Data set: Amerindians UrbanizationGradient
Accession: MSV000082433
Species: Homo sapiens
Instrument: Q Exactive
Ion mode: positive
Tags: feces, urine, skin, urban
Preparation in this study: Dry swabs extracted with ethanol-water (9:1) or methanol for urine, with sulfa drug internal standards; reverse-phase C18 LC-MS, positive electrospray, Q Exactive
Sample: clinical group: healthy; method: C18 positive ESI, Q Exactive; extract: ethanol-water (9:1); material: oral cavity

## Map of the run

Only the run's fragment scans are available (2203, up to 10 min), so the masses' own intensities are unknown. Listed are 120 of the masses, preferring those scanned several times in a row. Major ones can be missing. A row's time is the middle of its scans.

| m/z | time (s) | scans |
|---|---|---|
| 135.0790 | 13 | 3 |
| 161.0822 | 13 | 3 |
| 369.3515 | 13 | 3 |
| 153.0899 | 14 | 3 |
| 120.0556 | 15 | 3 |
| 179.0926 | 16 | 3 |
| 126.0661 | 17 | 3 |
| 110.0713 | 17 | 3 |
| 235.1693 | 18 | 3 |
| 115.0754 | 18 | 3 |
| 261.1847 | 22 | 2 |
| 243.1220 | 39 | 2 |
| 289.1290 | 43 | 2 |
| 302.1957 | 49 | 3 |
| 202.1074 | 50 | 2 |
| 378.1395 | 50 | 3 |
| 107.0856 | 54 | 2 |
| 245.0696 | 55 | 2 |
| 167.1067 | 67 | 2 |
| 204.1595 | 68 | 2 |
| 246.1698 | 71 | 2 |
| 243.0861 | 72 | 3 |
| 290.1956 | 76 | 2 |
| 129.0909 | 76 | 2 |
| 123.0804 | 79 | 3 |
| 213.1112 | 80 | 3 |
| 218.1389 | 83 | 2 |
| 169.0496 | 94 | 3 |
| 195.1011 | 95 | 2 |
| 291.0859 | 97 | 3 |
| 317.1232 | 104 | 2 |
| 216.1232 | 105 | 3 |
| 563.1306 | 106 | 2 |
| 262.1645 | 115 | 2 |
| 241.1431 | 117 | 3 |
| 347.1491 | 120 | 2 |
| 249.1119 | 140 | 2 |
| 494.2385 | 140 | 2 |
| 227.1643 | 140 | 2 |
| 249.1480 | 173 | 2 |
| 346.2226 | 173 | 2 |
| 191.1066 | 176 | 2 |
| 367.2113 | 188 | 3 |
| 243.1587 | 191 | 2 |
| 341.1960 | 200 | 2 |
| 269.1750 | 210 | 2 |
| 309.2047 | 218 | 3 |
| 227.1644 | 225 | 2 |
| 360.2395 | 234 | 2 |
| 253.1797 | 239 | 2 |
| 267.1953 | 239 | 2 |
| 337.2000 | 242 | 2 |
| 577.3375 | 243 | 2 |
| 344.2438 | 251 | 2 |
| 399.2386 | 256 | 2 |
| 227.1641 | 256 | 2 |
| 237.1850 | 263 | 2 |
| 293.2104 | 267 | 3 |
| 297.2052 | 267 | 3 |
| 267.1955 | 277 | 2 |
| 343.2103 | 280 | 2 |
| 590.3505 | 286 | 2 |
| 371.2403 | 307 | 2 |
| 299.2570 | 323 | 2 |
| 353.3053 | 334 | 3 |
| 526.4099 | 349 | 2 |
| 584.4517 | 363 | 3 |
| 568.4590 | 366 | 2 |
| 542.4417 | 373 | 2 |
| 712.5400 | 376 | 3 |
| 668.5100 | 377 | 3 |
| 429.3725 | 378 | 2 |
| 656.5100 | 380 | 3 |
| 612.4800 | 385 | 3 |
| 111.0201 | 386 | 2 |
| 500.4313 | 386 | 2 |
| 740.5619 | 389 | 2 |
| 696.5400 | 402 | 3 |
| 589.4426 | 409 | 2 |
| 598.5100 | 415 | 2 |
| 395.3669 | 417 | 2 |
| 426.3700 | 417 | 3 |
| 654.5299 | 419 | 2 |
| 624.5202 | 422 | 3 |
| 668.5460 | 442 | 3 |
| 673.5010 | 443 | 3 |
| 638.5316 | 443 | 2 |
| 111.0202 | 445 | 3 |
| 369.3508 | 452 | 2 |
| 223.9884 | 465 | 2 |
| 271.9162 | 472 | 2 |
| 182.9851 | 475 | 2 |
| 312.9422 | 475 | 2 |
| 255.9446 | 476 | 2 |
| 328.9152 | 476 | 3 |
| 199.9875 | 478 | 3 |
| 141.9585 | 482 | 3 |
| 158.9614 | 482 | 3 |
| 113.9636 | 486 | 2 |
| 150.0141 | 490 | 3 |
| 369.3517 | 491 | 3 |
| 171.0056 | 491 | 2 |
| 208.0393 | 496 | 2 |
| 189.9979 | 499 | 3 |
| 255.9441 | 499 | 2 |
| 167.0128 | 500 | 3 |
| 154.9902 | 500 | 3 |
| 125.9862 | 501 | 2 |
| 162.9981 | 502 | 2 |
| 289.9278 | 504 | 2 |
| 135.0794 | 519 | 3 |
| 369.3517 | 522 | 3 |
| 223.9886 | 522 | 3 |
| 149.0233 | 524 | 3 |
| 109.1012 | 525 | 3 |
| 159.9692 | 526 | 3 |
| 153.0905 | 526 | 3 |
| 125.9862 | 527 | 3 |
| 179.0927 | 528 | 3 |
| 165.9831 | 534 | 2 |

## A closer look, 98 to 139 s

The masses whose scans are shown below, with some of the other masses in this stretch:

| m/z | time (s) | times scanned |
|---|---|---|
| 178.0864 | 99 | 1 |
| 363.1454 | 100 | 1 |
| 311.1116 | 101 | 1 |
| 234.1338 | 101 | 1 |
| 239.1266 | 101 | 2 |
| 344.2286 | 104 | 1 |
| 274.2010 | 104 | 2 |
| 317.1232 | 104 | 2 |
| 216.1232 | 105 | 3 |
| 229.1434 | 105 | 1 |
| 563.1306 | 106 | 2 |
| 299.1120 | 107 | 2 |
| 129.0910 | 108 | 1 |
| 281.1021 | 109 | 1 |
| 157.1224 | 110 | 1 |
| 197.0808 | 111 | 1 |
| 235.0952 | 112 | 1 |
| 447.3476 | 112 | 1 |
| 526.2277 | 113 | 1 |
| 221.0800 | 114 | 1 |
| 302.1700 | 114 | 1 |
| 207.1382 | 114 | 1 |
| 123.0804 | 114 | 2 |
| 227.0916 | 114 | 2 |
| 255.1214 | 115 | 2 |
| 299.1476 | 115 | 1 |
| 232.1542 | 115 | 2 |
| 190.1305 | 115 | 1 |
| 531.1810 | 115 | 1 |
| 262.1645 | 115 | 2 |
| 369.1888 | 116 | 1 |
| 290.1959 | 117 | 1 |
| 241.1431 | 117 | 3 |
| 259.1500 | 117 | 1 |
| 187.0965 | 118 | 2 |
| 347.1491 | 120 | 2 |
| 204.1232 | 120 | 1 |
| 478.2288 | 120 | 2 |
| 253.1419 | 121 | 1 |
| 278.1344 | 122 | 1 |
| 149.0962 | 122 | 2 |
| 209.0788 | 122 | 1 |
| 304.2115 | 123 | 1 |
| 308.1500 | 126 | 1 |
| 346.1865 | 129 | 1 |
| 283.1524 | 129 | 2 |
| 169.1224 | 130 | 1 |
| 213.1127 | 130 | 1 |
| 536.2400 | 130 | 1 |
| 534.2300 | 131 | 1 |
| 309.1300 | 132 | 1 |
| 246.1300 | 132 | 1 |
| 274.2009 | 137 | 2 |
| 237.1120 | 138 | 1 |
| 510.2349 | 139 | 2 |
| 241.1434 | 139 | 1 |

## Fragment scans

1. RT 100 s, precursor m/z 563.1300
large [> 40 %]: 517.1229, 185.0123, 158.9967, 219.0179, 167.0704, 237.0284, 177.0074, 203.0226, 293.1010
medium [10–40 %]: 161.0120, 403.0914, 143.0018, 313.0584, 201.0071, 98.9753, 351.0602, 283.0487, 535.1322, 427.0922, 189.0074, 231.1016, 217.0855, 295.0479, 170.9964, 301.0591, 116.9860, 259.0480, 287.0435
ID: Losses from the precursor: CH2O2 to 517.1229. Formula candidates: C19H33O15P2+ 0.09.

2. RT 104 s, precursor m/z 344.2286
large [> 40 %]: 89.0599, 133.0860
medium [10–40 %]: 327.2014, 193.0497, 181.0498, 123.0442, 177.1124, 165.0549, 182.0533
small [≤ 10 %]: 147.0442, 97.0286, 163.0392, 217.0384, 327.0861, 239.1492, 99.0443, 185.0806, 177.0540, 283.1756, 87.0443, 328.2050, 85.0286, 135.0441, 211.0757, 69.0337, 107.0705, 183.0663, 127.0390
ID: Likely heptaethylene glycol, OCCOCCOCCOCCOCCOCCOCCO (C14H30O8, [M+NH4]+). Estimated probability 0.80.
Structure candidates for C14H30O8 [M+NH4]+, most likely first: 0.80 heptaethylene glycol, OCCOCCOCCOCCOCCOCCOCCO; 0.20 something else
Peak formulas, by exact mass: 327.2014 C14H31O8+ loss of NH3; 177.1124 C8H17O4+ from *CCOCCOCCOCCO; 165.0549 C9H9O3+; 147.0442 C9H7O2+; 123.0442 C7H7O2+; 97.0286 C5H5O2+; 89.0599 C4H9O2+ from *CCOCCO

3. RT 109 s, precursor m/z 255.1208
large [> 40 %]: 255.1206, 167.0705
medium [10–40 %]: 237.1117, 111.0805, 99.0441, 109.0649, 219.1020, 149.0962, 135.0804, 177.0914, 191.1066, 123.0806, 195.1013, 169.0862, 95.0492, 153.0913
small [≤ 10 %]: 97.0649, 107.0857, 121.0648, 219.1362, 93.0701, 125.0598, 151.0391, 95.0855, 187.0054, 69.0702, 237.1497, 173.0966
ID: Ion C11H20NaO5+, likely [M+Na]+ of C11H20O5; structure open. This scan alone may not settle the call. Estimated probability 0.75.
Peak formulas, by exact mass: 255.1206 C11H20NaO5+ (precursor); 195.1013 C11H15O3+; 177.0914 C11H13O2+; 169.0862 C9H13O3+; 167.0705 C9H11O3+; 153.0913 C9H13O2+; 125.0598 C7H9O2+; 121.0648 C8H9O+; 111.0805 C7H11O+; 109.0649 C7H9O+; 107.0857 C8H11+; 99.0441 C5H7O2+; 97.0649 C6H9O+; 95.0855 C7H11+; 95.0492 C6H7O+; 93.0701 C7H9+; 69.0702 C5H9+

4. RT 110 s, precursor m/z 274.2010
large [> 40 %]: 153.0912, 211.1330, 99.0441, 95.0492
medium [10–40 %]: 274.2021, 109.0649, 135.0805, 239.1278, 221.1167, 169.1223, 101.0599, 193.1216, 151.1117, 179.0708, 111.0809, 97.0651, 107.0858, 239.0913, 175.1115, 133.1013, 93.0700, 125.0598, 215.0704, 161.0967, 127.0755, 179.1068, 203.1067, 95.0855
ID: Composition C14H28NO4+; not identified further. This scan alone may not settle the call. Estimated probability 0.94.
Peak formulas, by exact mass: 274.2021 C14H28NO4+ (precursor); 211.1330 C12H19O3+; 193.1216 C12H17O2+; 179.1068 C11H15O2+; 175.1115 C12H15O+; 169.1223 C10H17O2+; 161.0967 C11H13O+; 127.0755 C7H11O2+; 125.0598 C7H9O2+; 111.0809 C7H11O+; 109.0649 C7H9O+; 107.0858 C8H11+; 101.0599 C5H9O2+; 99.0441 C5H7O2+; 97.0651 C6H9O+; 95.0855 C7H11+; 95.0492 C6H7O+; 93.0700 C7H9+

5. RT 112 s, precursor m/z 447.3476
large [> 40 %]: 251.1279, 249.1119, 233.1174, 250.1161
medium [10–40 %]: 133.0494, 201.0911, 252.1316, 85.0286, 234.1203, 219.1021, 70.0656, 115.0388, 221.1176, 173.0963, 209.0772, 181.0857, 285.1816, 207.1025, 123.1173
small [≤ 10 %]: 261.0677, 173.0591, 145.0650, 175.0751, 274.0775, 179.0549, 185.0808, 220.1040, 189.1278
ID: Fragments with one fitting formula: 123.1173 C9H15+, 115.0388 C5H7O3+, 85.0286 C4H5O2+, 70.0656 C4H8N+.

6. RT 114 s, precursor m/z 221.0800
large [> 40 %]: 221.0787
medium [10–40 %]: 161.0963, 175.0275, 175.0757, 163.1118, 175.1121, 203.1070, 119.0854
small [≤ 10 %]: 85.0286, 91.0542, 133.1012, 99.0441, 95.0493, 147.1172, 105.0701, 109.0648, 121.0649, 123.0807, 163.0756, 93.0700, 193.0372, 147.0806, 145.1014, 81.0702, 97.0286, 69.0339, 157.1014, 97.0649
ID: Tentative composition C10H14NaO4+. This ion alone may not settle the call. Estimated probability 0.83.
Peak formulas, by exact mass: 221.0787 C10H14NaO4+ (precursor); 163.0756 C10H11O2+; 147.0806 C10H11O+; 121.0649 C8H9O+; 119.0854 C9H11+; 109.0648 C7H9O+; 105.0701 C8H9+; 99.0441 C5H7O2+; 97.0649 C6H9O+; 97.0286 C5H5O2+; 95.0493 C6H7O+; 93.0700 C7H9+; 91.0542 C7H7+; 85.0286 C4H5O2+; 81.0702 C6H9+; 69.0339 C4H5O+

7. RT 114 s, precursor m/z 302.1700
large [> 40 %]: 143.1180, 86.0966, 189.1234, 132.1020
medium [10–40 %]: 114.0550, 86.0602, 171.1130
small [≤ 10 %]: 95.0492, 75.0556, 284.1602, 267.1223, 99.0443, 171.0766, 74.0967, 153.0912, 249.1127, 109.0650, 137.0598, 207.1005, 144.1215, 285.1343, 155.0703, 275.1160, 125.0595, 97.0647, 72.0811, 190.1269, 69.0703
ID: Ion C13H24N3O5+, likely [M+H]+ of C13H23N3O5; structure open. Estimated probability 0.73.
Peak formulas, by exact mass: 284.1602 C13H22N3O4+ loss of H2O; 189.1234 C8H17N2O3+; 171.1130 C8H15N2O2+; 171.0766 C7H11N2O3+; 153.0912 C9H13O2+; 143.1180 C7H15N2O+; 132.1020 C6H14NO2+; 114.0550 C5H8NO2+; 99.0443 C5H7O2+; 95.0492 C6H7O+; 86.0966 C5H12N+; 86.0602 C4H8NO+; 75.0556 C2H7N2O+; 74.0967 C4H12N+

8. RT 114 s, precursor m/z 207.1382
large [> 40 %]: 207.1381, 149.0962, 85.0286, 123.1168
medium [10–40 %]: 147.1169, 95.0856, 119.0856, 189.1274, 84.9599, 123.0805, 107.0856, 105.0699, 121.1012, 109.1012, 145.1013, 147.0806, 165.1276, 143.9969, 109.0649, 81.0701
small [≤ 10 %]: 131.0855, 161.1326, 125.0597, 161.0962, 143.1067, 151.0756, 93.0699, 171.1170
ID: Ion C13H19O2+, likely [M+H]+ of C13H18O2; structure open. Estimated probability 0.88.
Peak formulas, by exact mass: 207.1381 C13H19O2+ (precursor); 189.1274 C13H17O+ loss of H2O; 171.1170 C13H15+ loss of 2 H2O; 165.1276 C11H17O+ loss of C2H2O; 161.1326 C12H17+ loss of CH2O2; 161.0962 C11H13O+ loss of C2H6O; 151.0756 C9H11O2+ loss of C4H8; 147.1169 C11H15+ loss of C2H4O2; 147.0806 C10H11O+ loss of C3H8O; 145.1013 C11H13+ loss of C2H6O2; 143.1067 C8H15O2+ loss of C5H4; 131.0855 C10H11+ loss of C3H8O2; 125.0597 C7H9O2+ loss of C6H10; 123.1168 C9H15+ loss of C4H4O2; 119.0856 C9H11+ loss of C4H8O2; 109.1012 C8H13+ loss of C5H6O2; 109.0649 C7H9O+ loss of C6H10O; 107.0856 C8H11+; 105.0699 C8H9+; 95.0856 C7H11+; 93.0699 C7H9+; 85.0286 C4H5O2+; 81.0701 C6H9+

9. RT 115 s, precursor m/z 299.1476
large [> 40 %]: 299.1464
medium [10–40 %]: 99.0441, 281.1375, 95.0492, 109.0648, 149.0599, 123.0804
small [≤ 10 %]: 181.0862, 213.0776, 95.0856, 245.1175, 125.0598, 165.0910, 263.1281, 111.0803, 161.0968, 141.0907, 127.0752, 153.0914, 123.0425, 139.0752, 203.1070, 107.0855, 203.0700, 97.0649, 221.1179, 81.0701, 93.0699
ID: Losses from the precursor: H2O to 281.1375, 2 H2O to 263.1281, 3 H2O to 245.1175. Formula candidates: C15H23O6+ 0.84. If right, neutral C15H22O6, [M+H]+. If C15H23O6+: fragment formulas: 281.1375 C15H21O5+, 263.1281 C15H19O4+, 245.1175 C15H17O3+, 221.1179 C13H17O3+, 203.1070 C13H15O2+, 203.0700 C12H11O3+, 181.0862 C10H13O3+, 165.0910 C10H13O2+, 161.0968 C11H13O+, 153.0914 C9H13O2+, 149.0599 C9H9O2+, 141.0907 C8H13O2+, 139.0752 C8H11O2+, 127.0752 C7H11O2+, 125.0598 C7H9O2+, 111.0803 C7H11O+, 109.0648 C7H9O+, 107.0855 C8H11+, 99.0441 C5H7O2+, 97.0649 C6H9O+, 95.0856 C7H11+, 95.0492 C6H7O+, 93.0699 C7H9+, 81.0701 C6H9+.

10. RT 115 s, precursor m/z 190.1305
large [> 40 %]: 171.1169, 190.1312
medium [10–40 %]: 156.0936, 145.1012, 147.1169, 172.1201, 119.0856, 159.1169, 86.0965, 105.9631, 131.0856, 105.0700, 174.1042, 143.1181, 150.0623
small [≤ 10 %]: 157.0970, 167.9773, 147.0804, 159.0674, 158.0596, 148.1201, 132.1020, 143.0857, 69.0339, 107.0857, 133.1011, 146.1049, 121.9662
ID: Fragments with one fitting formula: 107.0857 C8H11+, 86.0965 C5H12N+.

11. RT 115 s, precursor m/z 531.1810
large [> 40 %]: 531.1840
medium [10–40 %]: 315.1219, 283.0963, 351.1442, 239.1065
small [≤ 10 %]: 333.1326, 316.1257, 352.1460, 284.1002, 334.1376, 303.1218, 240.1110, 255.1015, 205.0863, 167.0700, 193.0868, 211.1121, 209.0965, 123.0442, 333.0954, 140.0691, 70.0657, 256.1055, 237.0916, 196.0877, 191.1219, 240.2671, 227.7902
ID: Tentative composition C25H32NaO11+. This ion alone may not settle the call. Estimated probability 0.58.
Peak formulas, by exact mass: 531.1840 C25H32NaO11+ (precursor); 351.1442 C18H23O7+; 334.1376 C16H23NaO6+•; 283.0963 C17H15O4+; 255.1015 C16H15O3+; 239.1065 C16H15O2+; 211.1121 C15H15O+; 209.0965 C15H13O+; 205.0863 C12H13O3+; 193.0868 C11H13O3+; 167.0700 C9H11O3+; 123.0442 C7H7O2+

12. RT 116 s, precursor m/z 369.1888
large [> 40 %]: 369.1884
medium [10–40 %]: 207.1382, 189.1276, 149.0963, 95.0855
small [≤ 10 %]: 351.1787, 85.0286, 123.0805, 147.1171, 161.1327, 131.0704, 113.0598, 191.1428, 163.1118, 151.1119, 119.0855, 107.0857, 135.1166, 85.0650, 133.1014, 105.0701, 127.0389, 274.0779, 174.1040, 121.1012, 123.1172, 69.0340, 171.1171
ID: Tentative composition C19H29O7+. This scan alone may not settle the call. Estimated probability 0.88.
Peak formulas, by exact mass: 369.1884 C19H29O7+ (precursor); 351.1787 C19H27O6+ loss of H2O; 207.1382 C13H19O2+; 191.1428 C13H19O+; 189.1276 C13H17O+; 174.1040 C12H14O+•; 171.1171 C13H15+; 163.1118 C11H15O+; 161.1327 C12H17+; 151.1119 C10H15O+; 147.1171 C11H15+; 135.1166 C10H15+; 131.0704 C6H11O3+; 127.0389 C6H7O3+; 123.1172 C9H15+; 119.0855 C9H11+; 113.0598 C6H9O2+; 107.0857 C8H11+; 105.0701 C8H9+; 95.0855 C7H11+; 85.0650 C5H9O+; 85.0286 C4H5O2+; 69.0340 C4H5O+

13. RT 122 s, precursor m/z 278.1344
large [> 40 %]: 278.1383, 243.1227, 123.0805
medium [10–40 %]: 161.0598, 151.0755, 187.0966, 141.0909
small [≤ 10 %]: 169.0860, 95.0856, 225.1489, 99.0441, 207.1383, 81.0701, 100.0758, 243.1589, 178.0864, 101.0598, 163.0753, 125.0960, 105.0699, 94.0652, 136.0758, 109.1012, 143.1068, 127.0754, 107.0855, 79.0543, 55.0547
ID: Fragments with one fitting formula: 109.1012 C8H13+, 107.0855 C8H11+, 105.0699 C8H9+, 95.0856 C7H11+, 94.0652 C6H8N+, 55.0547 C4H7+.

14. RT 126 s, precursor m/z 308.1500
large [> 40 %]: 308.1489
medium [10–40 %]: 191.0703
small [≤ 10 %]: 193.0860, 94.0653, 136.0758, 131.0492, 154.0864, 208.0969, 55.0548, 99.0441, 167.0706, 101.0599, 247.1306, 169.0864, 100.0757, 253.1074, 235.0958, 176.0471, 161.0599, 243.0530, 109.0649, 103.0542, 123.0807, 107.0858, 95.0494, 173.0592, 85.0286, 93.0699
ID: Tentative composition C16H22NO5+. Estimated probability 0.77.
Peak formulas, by exact mass: 308.1489 C16H22NO5+ (precursor); 253.1074 C13H17O5+ loss of C3H5N; 235.0958 C13H15O4+ loss of C3H7NO; 208.0969 C11H14NO3+; 193.0860 C11H13O3+; 191.0703 C11H11O3+; 173.0592 C11H9O2+; 169.0864 C9H13O3+; 167.0706 C9H11O3+; 161.0599 C10H9O2+; 154.0864 C8H12NO2+; 136.0758 C8H10NO+; 131.0492 C9H7O+; 109.0649 C7H9O+; 107.0858 C8H11+; 103.0542 C8H7+; 101.0599 C5H9O2+; 100.0757 C5H10NO+; 99.0441 C5H7O2+; 95.0494 C6H7O+; 94.0653 C6H8N+; 93.0699 C7H9+; 85.0286 C4H5O2+; 55.0548 C4H7+

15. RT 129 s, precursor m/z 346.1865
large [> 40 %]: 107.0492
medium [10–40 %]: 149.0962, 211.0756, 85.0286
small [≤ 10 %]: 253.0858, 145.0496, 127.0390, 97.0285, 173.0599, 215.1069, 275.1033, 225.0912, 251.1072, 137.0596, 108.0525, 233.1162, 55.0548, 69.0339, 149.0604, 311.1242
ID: [M+NH4]+ of C16H24O7; a weak lead is Rhododendrin, CC(CCc1ccc(O)cc1)OC1OC(CO)C(O)C(O)C1O or something close to it. Estimated probability 0.68.
Peak formulas, by exact mass: 215.1069 C14H15O2+; 173.0599 C11H9O2+; 145.0496 C6H9O4+; 127.0390 C6H7O3+; 107.0492 C7H7O+; 97.0285 C5H5O2+; 85.0286 C4H5O2+

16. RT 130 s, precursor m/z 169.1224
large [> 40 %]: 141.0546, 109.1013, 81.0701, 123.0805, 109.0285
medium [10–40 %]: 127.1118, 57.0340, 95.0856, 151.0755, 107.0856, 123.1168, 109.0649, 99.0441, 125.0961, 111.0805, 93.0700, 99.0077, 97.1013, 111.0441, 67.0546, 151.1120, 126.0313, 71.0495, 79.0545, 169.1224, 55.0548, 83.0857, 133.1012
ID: Ion C10H17O2+, likely [M+H]+ of C10H16O2; structure open. Estimated probability 0.92.
Peak formulas, by exact mass: 169.1224 C10H17O2+ (precursor); 151.1120 C10H15O+ loss of H2O; 127.1118 C8H15O+ loss of C2H2O; 123.1168 C9H15+ loss of CH2O2; 111.0805 C7H11O+ loss of C3H6O; 111.0441 C6H7O2+ loss of C4H10; 109.1013 C8H13+ loss of C2H4O2; 109.0649 C7H9O+ loss of C3H8O; 107.0856 C8H11+ loss of C2H6O2; 99.0441 C5H7O2+ loss of C5H10; 97.1013 C7H13+ loss of C3H4O2; 95.0856 C7H11+ loss of C3H6O2; 93.0700 C7H9+ loss of C3H8O2; 83.0857 C6H11+ loss of C4H6O2; 81.0701 C6H9+ loss of C4H8O2; 79.0545 C6H7+ loss of C4H10O2; 71.0495 C4H7O+ loss of C6H10O; 67.0546 C5H7+; 57.0340 C3H5O+; 55.0548 C4H7+

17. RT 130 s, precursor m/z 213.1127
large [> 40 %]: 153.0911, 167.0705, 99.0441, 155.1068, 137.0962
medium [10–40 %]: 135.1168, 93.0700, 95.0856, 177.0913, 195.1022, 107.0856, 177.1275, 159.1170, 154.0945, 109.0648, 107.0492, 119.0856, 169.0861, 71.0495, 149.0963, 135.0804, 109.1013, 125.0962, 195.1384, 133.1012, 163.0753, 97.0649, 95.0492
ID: Ion C11H17O4+, likely [M+H]+ of C11H16O4; structure open. This scan alone may not settle the call. Estimated probability 0.89.
Peak formulas, by exact mass: 195.1022 C11H15O3+ loss of H2O; 177.0913 C11H13O2+ loss of 2 H2O; 169.0861 C9H13O3+ loss of C2H4O; 167.0705 C9H11O3+ loss of C2H6O; 163.0753 C10H11O2+; 155.1068 C9H15O2+ loss of C2H2O2; 153.0911 C9H13O2+ loss of C2H4O2; 137.0962 C9H13O+ loss of C2H4O3; 135.1168 C10H15+ loss of CH2O4; 119.0856 C9H11+ loss of C2H6O4; 109.1013 C8H13+; 109.0648 C7H9O+; 107.0856 C8H11+; 107.0492 C7H7O+; 99.0441 C5H7O2+; 97.0649 C6H9O+; 95.0856 C7H11+; 95.0492 C6H7O+; 93.0700 C7H9+; 71.0495 C4H7O+

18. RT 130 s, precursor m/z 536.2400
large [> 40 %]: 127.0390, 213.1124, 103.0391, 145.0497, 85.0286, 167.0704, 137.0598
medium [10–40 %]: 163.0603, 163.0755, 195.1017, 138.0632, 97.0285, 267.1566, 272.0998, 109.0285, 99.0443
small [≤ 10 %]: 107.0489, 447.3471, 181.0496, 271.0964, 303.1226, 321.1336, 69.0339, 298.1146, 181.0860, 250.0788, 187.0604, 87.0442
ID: [M+NH4]+ of C27H32O10; a weak lead is COc1cc(C(O)C(CO)Oc2ccc(C(O)C(CO)c3ccc(O)c(OC)c3)cc2OC)ccc1O or something close to it. What was isolated is the M+2 isotope of that ion. Estimated probability 0.50.

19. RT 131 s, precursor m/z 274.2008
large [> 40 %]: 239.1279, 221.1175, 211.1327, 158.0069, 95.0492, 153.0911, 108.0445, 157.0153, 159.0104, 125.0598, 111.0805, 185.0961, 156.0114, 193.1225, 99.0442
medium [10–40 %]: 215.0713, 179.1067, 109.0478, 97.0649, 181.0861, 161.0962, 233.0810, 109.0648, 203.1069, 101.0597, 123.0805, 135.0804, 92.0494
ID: Ion C14H28NO4+, likely [M+H]+ of C14H27NO4; structure open. This scan alone may not settle the call. Estimated probability 0.76.
Peak formulas, by exact mass: 211.1327 C12H19O3+; 193.1225 C12H17O2+; 179.1067 C11H15O2+; 161.0962 C11H13O+; 125.0598 C7H9O2+; 111.0805 C7H11O+; 109.0648 C7H9O+; 108.0445 C6H6NO+; 101.0597 C5H9O2+; 99.0442 C5H7O2+; 97.0649 C6H9O+; 95.0492 C6H7O+; 92.0494 C6H6N+

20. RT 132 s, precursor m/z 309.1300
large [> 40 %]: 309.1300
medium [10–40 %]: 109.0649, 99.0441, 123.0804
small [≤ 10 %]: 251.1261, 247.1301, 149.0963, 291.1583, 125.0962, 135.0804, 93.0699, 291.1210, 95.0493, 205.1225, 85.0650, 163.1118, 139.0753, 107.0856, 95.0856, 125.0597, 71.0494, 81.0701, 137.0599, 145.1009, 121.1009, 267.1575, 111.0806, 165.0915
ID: Ion C14H22NaO6+, likely [M+Na]+ of C14H22O6; structure open. This scan alone may not settle the call. Estimated probability 0.89.
Structure candidates for C14H22O6 [M+Na]+, most likely first: 0.42 COc1cc(CCCO)cc(OC)c1OC(CO)CO; 0.58 something else
Peak formulas, by exact mass: 309.1300 C14H22NaO6+ (precursor); 291.1210 C14H20NaO5+ loss of H2O; 251.1261 C12H20NaO4+ loss of C2H2O2; 247.1301 C13H20NaO3+ loss of CH2O3; 205.1225 C13H17O2+; 165.0915 C10H13O2+; 163.1118 C11H15O+; 145.1009 C11H13+; 139.0753 C8H11O2+; 137.0599 C8H9O2+; 125.0597 C7H9O2+; 111.0806 C7H11O+; 109.0649 C7H9O+; 107.0856 C8H11+; 99.0441 C5H7O2+; 95.0856 C7H11+; 95.0493 C6H7O+; 93.0699 C7H9+; 85.0650 C5H9O+; 81.0701 C6H9+; 71.0494 C4H7O+

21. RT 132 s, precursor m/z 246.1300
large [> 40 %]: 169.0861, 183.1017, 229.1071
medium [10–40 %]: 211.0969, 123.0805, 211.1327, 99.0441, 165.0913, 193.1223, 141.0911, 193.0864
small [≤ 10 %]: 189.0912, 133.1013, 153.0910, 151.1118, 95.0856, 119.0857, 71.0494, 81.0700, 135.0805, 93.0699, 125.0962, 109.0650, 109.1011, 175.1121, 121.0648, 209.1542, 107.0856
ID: Fragments with one fitting formula: 119.0857 C9H11+, 109.1011 C8H13+, 95.0856 C7H11+, 93.0699 C7H9+, 81.0700 C6H9+.

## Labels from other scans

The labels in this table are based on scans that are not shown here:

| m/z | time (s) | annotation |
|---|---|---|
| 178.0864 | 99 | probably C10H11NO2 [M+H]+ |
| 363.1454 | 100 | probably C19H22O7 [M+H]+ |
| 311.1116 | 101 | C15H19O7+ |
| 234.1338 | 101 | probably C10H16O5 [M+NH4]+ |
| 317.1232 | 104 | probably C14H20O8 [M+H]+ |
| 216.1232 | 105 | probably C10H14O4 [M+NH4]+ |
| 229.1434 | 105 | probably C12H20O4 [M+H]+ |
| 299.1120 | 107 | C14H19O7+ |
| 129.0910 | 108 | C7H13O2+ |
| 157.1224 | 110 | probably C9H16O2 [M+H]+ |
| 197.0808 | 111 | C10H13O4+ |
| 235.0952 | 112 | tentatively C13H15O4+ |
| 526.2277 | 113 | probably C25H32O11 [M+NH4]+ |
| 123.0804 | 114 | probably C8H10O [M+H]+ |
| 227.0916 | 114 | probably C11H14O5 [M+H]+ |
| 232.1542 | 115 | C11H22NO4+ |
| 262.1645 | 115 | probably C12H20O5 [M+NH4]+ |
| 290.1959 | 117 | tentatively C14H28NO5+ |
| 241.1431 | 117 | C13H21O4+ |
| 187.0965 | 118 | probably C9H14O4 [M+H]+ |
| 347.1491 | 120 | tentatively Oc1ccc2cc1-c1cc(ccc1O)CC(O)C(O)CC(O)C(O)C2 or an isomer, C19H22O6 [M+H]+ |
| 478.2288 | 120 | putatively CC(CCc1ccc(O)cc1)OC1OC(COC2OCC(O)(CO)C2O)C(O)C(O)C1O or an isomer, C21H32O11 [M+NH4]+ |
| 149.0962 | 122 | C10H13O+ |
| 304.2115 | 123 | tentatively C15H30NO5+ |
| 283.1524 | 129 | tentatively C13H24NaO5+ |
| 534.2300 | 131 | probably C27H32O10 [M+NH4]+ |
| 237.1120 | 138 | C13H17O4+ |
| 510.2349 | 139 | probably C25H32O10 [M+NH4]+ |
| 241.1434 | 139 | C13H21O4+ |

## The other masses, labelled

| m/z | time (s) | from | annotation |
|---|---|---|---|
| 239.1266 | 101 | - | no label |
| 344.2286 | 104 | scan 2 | likely heptaethylene glycol, C14H30O8 [M+NH4]+, usually a lab contaminant |
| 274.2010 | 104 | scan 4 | probably C14H28NO4+ |
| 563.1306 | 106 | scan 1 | no label |
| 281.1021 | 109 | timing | probably [M+H-2H2O]+ of the molecule that gives 317.1232 (C14H20O8) |
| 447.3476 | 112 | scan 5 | no label |
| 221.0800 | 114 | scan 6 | tentatively C10H14NaO4+ |
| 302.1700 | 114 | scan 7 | probably C13H23N3O5 [M+H]+ |
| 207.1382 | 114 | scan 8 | probably C13H18O2 [M+H]+ |
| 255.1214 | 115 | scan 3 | probably C11H20O5 [M+Na]+ |
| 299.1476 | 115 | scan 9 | no label |
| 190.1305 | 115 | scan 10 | no label |
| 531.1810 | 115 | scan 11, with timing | probably [M+Na]+ of the molecule that gives 526.2277 (C25H32O11) |
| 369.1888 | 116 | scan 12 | tentatively C19H29O7+ |
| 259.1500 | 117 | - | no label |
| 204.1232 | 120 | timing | probably [M+NH4]+ of the molecule that gives 187.0965 (C9H14O4) |
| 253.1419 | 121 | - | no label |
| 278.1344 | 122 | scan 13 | no label |
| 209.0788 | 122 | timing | probably [M+Na]+ of the molecule that gives 187.0965 (C9H14O4) |
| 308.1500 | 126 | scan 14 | tentatively C16H22NO5+ |
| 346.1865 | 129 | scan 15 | tentatively Rhododendrin or an isomer, C16H24O7 [M+NH4]+ |
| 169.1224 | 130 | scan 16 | probably C10H16O2 [M+H]+ |
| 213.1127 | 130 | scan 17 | probably C11H16O4 [M+H]+ |
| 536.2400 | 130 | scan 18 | perhaps an isotope peak of C27H36NO10+ |
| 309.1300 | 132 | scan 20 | probably C14H22O6 [M+Na]+ |
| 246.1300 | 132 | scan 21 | no label |
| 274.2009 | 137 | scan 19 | probably C14H27NO4 [M+H]+ |

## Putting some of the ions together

- At 104 s, 2 masses probably come from one molecule, C14H20O8: 317.1232 [M+H]+ and 281.1021 [M+H-2H2O]+.
- At 113 s, 2 masses probably come from one molecule, C25H32O11: 526.2277 [M+NH4]+ and 531.1810 [M+Na]+.
- At 118 s, 3 masses probably come from one molecule, C9H14O4: 187.0965 [M+H]+, 209.0788 [M+Na]+ and 204.1232 [M+NH4]+.